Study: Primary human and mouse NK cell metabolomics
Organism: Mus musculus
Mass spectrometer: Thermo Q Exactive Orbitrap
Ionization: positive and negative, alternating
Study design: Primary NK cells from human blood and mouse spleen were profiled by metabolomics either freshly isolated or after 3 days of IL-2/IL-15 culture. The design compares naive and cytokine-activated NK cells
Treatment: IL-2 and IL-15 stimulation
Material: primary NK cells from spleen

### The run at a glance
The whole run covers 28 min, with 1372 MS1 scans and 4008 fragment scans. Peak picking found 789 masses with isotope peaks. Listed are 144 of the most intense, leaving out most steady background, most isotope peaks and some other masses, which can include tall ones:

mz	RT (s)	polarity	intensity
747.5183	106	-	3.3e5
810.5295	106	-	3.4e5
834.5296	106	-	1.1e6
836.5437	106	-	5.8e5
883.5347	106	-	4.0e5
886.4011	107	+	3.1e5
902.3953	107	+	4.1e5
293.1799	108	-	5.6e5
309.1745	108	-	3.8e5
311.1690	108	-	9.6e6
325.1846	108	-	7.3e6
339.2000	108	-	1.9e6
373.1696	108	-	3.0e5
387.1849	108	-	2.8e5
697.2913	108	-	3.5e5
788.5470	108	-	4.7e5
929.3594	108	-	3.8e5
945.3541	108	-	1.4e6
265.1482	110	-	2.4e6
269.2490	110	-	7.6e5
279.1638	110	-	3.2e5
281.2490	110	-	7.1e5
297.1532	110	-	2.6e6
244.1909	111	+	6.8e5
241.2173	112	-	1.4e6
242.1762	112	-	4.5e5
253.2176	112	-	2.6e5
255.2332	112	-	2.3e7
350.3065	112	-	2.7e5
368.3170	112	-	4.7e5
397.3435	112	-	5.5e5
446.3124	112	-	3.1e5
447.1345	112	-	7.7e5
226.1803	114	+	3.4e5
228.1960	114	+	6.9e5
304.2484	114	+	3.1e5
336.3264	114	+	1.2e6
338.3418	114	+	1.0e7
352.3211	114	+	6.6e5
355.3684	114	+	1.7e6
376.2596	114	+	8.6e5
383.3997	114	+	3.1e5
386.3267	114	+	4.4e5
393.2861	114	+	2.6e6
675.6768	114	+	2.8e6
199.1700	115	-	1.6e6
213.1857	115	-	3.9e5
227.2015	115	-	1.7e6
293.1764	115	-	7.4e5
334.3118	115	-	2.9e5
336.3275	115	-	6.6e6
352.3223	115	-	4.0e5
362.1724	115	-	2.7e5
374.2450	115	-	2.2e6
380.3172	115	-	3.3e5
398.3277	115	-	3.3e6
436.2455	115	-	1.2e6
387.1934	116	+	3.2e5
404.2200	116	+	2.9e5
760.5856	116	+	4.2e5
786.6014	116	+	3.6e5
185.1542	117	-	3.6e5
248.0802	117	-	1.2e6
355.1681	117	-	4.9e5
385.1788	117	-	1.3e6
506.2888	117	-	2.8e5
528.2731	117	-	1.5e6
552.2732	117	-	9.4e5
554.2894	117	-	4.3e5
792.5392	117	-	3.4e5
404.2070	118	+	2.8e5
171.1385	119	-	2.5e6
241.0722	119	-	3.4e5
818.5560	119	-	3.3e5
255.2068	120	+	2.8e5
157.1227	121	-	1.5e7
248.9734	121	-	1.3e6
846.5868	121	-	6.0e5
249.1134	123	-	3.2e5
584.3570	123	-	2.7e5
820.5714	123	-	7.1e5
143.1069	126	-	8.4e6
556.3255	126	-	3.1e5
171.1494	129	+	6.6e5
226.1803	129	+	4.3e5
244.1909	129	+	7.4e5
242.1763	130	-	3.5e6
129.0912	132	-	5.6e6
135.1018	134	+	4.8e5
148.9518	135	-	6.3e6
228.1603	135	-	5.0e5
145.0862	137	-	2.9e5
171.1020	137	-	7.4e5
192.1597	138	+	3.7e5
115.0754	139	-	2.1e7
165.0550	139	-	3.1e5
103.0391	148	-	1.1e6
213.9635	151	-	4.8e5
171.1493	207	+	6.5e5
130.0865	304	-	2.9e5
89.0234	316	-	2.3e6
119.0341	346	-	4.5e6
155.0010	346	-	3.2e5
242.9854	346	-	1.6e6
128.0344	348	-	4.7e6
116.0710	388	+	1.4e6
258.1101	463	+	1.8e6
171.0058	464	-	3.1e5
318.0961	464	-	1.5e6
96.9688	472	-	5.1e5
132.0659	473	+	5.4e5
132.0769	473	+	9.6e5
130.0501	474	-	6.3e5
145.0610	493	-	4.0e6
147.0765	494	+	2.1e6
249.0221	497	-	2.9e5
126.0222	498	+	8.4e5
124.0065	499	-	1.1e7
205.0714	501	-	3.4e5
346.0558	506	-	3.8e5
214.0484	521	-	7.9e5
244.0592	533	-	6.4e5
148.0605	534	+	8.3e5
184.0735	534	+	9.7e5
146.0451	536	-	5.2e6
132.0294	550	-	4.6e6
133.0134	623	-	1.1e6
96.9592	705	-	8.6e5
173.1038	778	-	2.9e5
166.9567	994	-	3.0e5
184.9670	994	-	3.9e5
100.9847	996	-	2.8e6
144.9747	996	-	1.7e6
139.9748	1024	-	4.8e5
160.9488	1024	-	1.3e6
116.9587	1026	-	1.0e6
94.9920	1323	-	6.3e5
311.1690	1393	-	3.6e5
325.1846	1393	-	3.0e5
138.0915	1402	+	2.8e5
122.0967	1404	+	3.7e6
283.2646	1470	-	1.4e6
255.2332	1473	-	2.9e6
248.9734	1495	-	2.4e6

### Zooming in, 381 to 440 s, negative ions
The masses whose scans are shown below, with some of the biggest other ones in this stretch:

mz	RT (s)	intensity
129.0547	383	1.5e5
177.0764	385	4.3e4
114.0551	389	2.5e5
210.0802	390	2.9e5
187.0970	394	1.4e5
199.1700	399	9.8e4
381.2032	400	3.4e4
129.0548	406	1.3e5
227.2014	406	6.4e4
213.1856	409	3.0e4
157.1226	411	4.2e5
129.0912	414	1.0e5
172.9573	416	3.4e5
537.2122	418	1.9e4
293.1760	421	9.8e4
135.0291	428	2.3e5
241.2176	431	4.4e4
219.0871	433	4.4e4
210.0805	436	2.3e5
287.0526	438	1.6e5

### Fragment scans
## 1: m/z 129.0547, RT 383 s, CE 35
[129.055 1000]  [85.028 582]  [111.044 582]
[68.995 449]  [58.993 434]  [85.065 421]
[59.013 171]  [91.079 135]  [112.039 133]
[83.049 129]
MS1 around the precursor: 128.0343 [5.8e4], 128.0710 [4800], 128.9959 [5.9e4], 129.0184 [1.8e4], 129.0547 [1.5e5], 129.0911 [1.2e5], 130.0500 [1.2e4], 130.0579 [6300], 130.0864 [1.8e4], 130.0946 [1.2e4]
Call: Best ion formula, uncertain: C6H9O3-. The spectrum may be mixed.

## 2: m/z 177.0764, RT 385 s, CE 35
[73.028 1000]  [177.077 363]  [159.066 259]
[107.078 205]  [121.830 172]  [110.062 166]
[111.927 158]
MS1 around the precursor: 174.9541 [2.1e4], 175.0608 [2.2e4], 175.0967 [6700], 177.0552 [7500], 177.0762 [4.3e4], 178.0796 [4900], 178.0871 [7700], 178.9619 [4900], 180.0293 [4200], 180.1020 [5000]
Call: Precursor loses H2O to 159.066. Candidate ion formulas, none certain: C7H13O5-, score 0.92. Under C7H13O5-: fragment formulas: 159.066 C7H11O4-, 73.028 C3H5O2-.

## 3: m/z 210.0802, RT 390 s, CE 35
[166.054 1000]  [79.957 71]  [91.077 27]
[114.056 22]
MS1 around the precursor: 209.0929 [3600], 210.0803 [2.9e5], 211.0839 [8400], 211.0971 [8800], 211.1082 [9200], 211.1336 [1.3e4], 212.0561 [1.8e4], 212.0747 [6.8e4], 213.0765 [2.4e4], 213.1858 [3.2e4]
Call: Candidate ion formulas, none certain: C7H16NO4S-, score 0.69. If right, neutral C7H17NO4S, [M-H]-.

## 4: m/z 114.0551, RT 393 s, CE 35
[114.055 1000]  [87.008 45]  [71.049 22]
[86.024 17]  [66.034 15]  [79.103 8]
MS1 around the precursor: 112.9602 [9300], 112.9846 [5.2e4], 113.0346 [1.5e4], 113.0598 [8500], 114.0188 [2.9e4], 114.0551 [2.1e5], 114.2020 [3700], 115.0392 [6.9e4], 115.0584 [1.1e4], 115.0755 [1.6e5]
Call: Precursor loses C2H4 to 86.024, HNCO to 71.049. By mass alone: 86.024 C3H4NO2-.

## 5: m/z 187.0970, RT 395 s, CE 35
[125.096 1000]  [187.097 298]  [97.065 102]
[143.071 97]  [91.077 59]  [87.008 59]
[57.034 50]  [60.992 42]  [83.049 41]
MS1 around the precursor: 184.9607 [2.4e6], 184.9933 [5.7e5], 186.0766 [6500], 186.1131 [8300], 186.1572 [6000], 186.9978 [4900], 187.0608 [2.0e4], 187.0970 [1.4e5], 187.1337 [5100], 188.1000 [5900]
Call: The ion is C9H15O4-. (p = 0.92).
Peaks:
  187.097 = precursor
  143.071 = C7H11O3- (loss of C2H4O)
  125.096 = C8H13O- (loss of CH2O3)
  97.065 = C6H9O- (loss of C3H6O3)
  91.077 = C4H11O2- (loss of C5H4O2)
  87.008 = C3H3O3-
  83.049 = C5H7O-
  60.992 = CHO3-
  57.034 = C3H5O-

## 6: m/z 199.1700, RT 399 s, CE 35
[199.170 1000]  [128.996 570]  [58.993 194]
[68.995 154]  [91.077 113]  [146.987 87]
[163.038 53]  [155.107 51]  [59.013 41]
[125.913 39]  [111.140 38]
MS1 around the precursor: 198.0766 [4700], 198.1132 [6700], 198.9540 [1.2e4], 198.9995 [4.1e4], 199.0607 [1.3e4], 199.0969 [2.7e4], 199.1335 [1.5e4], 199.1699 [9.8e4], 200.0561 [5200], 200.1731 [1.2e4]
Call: Best ion formula, uncertain: C12H23O2-. This spectrum alone may not be enough to confirm it. The spectrum may be mixed.

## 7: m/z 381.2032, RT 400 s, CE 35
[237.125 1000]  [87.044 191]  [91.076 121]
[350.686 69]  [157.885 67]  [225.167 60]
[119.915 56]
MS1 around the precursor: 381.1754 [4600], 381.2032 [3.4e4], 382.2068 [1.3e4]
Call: By mass alone: 91.076 C4H11O2-, 87.044 C4H7O2-. Candidate ion formulas, none certain: C19H29N2O6-, score 0.35.

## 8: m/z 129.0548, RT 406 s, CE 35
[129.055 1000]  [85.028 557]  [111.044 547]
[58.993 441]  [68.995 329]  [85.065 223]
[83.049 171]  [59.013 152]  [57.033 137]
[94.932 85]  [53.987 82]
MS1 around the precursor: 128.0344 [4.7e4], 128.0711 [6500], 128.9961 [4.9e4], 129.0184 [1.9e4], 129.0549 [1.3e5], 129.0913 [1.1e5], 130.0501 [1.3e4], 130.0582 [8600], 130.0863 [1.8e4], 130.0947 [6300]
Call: Best ion formula, uncertain: C6H9O3-. (p = 0.77) The spectrum may be mixed.
Peaks:
  129.055 = precursor
  111.044 = C6H7O2- (loss of H2O)
  85.065 = C5H9O- (loss of CO2)
  85.028 = C4H5O2- (loss of C2H4O)
  83.049 = C5H7O- (loss of CH2O2)
  59.013 = C2H3O2- (loss of C4H6O)
  57.033 = C3H5O- (loss of C3H4O2)

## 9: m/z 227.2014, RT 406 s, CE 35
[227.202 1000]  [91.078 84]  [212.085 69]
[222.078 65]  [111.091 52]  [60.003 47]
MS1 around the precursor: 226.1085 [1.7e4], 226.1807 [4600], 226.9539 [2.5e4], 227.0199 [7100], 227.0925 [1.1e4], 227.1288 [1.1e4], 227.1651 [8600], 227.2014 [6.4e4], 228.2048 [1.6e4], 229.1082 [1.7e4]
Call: Best ion formula, uncertain: C14H27O2-.

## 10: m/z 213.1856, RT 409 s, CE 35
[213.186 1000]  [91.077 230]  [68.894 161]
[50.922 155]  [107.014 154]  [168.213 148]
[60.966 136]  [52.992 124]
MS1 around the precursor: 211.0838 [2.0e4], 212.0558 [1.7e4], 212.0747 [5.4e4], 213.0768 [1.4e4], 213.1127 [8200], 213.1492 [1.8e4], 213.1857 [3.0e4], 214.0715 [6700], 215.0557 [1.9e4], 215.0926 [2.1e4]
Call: Best ion formula, uncertain: C13H25O2-. The spectrum may be mixed.

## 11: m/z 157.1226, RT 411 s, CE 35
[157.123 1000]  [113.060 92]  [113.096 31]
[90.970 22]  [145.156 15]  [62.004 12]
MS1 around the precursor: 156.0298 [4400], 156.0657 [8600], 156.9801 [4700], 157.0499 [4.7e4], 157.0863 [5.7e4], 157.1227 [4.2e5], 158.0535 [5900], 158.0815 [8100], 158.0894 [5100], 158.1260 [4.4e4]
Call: Best ion formula, uncertain: C9H17O2-. (p = 0.54).
Ranked candidates for C9H18O2 [M-H]-:
  3,5,5-trimethyl-hexanoic acid, CC(CC(=O)O)CC(C)(C)C: 36%
  none of these: 64%
Peaks:
  157.123 = precursor
  113.096 = C7H13O- (loss of C2H4O)
  113.060 = C6H9O2- (loss of C3H8)

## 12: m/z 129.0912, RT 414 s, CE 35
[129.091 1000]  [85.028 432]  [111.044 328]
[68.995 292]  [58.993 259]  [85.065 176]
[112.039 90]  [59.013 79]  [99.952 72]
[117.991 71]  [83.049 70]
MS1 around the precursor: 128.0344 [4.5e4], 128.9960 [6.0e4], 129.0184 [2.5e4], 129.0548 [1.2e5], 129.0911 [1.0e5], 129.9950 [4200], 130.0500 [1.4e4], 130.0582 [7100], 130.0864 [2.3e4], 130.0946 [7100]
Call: Ion C7H13O2-, likely [M-H]- of C7H14O2; structure open. The spectrum may be mixed.

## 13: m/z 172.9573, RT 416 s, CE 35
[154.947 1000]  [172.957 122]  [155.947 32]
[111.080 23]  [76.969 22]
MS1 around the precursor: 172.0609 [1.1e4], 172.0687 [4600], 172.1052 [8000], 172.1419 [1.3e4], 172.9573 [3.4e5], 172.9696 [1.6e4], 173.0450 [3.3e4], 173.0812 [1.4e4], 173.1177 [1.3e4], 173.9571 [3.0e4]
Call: Precursor loses H2O to 154.947. Candidate ion formulas, none certain: C7H3Cl2O-, score 0.66. If right, neutral C7H4Cl2O, [M-H]-.

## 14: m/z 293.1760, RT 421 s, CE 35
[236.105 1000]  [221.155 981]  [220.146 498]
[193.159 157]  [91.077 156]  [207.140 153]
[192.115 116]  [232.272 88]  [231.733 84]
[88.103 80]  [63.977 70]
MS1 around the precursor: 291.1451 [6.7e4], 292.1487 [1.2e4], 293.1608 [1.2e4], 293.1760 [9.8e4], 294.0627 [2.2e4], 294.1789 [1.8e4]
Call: Tentatively CC(C)(C)C1=CC(O)(CCC(=O)O)C=C(C(C)(C)C)C1=O or a related isomer (C17H26O4, [M-H]-). (p = 0.50).
Ranked candidates for C17H26O4 [M-H]-:
  CC(C)(C)C1=CC(O)(CCC(=O)O)C=C(C(C)(C)C)C1=O: 33%
  2-(3,5-ditert-butyl-4-hydroxyphenoxy)propanoic acid, CC(Oc1cc(C(C)(C)C)c(O)c(C(C)(C)C)c1)C(=O)O: 10%
  none of these: 57%
Peaks:
  221.155 = C14H21O2- (loss of C3H4O2)
  207.140 = C13H19O2- (loss of C4H6O2)
  193.159 = C13H21O-
  91.077 = C4H11O2-

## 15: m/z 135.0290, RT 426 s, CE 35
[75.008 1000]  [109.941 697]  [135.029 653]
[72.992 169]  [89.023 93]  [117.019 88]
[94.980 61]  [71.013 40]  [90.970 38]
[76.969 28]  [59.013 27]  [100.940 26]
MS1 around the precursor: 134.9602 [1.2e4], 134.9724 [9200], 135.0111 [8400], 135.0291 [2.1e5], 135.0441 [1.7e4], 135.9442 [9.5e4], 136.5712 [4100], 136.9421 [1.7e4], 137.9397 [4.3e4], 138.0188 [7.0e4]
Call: Best ion formula, uncertain: C4H7O5-. This spectrum alone may not be enough to confirm it. (p = 0.64).
Peaks:
  135.029 = precursor
  117.019 = C4H5O4- (loss of H2O)
  89.023 = C3H5O3- (loss of CH2O2)
  75.008 = C2H3O3- (loss of C2H4O2)
  72.992 = C2HO3- (loss of C2H6O2)

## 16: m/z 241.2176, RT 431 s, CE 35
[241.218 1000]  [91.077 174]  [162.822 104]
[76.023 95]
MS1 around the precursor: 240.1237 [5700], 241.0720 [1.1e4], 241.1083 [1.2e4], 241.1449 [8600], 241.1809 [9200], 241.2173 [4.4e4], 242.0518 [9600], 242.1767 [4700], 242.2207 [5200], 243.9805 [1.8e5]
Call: Best ion formula, uncertain: C15H29O2-.

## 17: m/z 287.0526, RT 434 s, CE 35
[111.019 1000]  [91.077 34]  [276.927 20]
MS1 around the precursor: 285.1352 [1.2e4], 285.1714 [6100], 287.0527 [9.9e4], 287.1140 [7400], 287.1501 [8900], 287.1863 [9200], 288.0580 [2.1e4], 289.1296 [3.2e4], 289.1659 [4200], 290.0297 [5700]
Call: Precursor loses C6H8O6 to 111.019. By mass alone: 111.019 C4H3N2O2-. Candidate ion formulas, none certain: C10H11N2O8-, score 0.70. If right, neutral C10H12N2O8, [M-H]-.

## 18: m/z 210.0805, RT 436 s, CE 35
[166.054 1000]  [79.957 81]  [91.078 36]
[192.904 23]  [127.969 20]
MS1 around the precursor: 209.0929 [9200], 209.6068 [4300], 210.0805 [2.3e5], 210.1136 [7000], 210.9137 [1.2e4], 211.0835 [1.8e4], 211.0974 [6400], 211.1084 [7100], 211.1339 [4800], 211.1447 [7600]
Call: Candidate ion formulas, none certain: C7H16NO4S-, score 0.65. If right, neutral C7H17NO4S, [M-H]-.

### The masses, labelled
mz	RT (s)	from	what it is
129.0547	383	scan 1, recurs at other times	tentatively C6H9O3- (the spectrum may be mixed) (perhaps background, or a peak's tail)
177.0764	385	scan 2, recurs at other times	unlabelled (perhaps background, or a peak's tail)
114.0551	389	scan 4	unlabelled
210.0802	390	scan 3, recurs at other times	unlabelled (perhaps background, or a peak's tail)
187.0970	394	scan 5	C9H15O4-
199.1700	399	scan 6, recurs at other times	tentatively C12H23O2- (the spectrum may be mixed) (perhaps background, or a peak's tail)
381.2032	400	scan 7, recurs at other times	unlabelled (perhaps background, or a peak's tail)
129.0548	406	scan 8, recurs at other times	tentatively C6H9O3- (the spectrum may be mixed) (perhaps background, or a peak's tail)
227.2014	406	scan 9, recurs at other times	tentatively C14H27O2- (perhaps background, or a peak's tail)
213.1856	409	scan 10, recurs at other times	tentatively C13H25O2- (the spectrum may be mixed) (perhaps background, or a peak's tail)
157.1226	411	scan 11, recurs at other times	tentatively C9H17O2- (perhaps background, or a peak's tail)
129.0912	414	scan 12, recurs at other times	probably C7H14O2 [M-H]- (the spectrum may be mixed) (perhaps background, or a peak's tail)
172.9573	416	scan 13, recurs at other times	unlabelled (perhaps background, or a peak's tail)
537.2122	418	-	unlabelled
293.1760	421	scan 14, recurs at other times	tentatively CC(C)(C)C1=CC(O)(CCC(=O)O)C=C(C(C)(C)C)C1=O or an isomer, C17H26O4 [M-H]-, usually a lab contaminant (perhaps background, or a peak's tail)
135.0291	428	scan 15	tentatively C4H7O5-
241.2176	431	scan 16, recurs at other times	tentatively C15H29O2- (perhaps background, or a peak's tail)
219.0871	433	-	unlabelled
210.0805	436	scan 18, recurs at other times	unlabelled (perhaps background, or a peak's tail)
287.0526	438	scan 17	unlabelled